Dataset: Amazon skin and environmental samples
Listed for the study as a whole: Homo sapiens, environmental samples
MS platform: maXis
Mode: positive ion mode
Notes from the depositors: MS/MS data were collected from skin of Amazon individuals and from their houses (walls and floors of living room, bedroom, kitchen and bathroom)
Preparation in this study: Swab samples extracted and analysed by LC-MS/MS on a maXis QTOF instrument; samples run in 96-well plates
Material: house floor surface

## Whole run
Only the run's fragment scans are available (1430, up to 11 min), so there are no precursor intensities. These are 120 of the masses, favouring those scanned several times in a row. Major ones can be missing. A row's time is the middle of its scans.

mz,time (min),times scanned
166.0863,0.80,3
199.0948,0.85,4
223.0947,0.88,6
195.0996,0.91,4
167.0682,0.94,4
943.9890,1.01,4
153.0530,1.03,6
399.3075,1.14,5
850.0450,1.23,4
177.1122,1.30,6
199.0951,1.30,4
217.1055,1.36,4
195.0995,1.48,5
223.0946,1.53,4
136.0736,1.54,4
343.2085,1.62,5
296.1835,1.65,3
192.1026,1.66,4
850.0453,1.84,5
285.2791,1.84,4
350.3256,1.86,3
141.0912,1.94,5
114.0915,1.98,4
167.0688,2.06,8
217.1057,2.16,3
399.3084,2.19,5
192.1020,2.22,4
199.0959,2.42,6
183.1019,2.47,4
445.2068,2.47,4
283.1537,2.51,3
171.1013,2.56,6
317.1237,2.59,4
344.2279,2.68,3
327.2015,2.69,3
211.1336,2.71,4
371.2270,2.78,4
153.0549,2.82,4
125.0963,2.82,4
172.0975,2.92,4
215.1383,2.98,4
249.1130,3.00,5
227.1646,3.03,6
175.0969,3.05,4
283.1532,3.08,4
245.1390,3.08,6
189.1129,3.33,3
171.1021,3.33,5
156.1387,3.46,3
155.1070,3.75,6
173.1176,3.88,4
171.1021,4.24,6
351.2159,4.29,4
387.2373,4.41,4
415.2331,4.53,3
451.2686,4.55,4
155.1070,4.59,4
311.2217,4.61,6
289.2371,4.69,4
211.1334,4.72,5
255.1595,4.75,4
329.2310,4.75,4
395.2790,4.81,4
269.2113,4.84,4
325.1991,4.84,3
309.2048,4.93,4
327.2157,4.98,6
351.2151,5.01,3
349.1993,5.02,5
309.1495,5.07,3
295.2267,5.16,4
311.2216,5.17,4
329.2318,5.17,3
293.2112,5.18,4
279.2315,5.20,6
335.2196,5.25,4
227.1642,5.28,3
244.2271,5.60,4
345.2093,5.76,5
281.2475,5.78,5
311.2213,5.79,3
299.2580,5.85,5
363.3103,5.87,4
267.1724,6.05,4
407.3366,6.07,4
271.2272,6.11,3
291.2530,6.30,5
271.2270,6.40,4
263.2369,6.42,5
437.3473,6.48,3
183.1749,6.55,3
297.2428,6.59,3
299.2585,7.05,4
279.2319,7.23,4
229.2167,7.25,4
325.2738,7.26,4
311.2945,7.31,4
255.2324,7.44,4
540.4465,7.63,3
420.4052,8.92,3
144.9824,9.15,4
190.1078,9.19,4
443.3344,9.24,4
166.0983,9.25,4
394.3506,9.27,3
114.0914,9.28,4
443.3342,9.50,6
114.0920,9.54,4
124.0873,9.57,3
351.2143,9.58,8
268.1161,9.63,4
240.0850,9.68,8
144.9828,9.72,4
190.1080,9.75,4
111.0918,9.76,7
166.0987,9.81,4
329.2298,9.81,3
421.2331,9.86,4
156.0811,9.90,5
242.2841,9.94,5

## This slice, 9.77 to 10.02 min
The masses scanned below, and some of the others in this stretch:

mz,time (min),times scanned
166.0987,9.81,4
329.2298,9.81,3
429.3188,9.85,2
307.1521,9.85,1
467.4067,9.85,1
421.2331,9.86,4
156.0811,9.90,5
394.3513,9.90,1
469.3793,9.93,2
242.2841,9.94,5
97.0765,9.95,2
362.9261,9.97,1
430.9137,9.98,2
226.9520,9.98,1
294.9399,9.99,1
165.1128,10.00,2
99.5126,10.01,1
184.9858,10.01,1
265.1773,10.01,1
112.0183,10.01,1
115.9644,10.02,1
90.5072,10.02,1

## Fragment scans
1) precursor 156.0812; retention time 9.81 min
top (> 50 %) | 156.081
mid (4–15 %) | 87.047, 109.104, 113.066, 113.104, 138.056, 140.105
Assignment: Tentative composition C11H10N+. This scan alone may not settle the call.

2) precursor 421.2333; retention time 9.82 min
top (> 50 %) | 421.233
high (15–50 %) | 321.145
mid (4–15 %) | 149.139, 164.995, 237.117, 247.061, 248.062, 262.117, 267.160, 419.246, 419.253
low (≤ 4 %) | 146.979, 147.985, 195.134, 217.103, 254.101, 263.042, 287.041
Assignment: Tentative composition C18H39NaO7P+. This scan alone may not settle the call.

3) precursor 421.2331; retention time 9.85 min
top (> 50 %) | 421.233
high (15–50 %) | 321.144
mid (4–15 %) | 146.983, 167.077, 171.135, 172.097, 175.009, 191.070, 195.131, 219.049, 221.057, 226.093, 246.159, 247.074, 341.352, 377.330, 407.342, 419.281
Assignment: Tentatively Tri(butoxyethyl)phosphate, CCCCOCCOP(=O)(OCCOCCCC)OCCOCCCC (C18H39O7P, [M+Na]+).

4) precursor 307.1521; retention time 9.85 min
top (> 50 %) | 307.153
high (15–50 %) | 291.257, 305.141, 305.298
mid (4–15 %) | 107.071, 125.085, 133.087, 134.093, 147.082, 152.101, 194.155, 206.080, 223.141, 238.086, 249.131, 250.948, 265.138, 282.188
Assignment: Tentative composition C15H24NaO5+. This scan alone may not settle the call.

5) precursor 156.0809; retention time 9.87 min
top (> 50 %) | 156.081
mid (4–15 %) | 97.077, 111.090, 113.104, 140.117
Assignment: Tentative composition C11H10N+. This scan alone may not settle the call.

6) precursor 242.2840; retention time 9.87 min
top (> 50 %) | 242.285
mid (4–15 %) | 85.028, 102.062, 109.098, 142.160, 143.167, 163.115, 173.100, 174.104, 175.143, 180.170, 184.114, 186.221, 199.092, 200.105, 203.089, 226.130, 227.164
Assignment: Tentative composition C16H36N+.

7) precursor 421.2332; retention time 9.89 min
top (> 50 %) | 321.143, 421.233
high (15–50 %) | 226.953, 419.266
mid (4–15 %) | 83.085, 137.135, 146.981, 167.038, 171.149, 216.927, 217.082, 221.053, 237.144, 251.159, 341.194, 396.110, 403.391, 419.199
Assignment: Tentatively Tri(butoxyethyl)phosphate, CCCCOCCOP(=O)(OCCOCCCC)OCCOCCCC (C18H39O7P, [M+Na]+).

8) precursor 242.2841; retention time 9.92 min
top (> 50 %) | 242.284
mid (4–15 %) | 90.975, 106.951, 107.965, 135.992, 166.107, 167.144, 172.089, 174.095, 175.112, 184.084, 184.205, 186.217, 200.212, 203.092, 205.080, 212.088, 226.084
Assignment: Tentative composition C16H36N+.

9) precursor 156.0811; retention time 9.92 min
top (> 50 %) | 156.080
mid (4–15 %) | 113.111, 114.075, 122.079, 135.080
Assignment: Tentative composition C11H10N+. This scan alone may not settle the call.

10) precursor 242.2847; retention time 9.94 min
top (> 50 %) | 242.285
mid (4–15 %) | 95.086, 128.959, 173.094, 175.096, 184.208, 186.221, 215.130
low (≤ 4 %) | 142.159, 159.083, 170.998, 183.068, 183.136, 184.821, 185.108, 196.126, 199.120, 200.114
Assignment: Tentative composition C16H36N+.

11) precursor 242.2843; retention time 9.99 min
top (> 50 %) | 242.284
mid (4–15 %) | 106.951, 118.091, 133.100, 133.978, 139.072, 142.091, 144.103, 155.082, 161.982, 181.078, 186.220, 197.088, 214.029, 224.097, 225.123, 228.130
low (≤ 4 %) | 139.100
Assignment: Tentative composition C16H36N+.

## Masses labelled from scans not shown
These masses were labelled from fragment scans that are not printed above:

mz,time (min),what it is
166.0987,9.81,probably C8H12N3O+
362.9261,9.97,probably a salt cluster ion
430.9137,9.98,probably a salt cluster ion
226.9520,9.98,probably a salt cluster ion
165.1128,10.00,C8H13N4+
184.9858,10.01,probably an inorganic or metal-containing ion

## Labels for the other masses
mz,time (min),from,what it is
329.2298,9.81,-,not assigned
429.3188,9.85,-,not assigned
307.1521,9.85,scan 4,tentatively C15H24NaO5+
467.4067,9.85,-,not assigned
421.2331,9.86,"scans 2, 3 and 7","tentatively Tri(butoxyethyl)phosphate, C18H39O7P [M+Na]+, usually a lab contaminant"
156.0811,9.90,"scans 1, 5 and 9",tentatively C11H10N+
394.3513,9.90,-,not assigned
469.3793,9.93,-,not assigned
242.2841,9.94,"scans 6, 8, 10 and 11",tentatively C16H36N+
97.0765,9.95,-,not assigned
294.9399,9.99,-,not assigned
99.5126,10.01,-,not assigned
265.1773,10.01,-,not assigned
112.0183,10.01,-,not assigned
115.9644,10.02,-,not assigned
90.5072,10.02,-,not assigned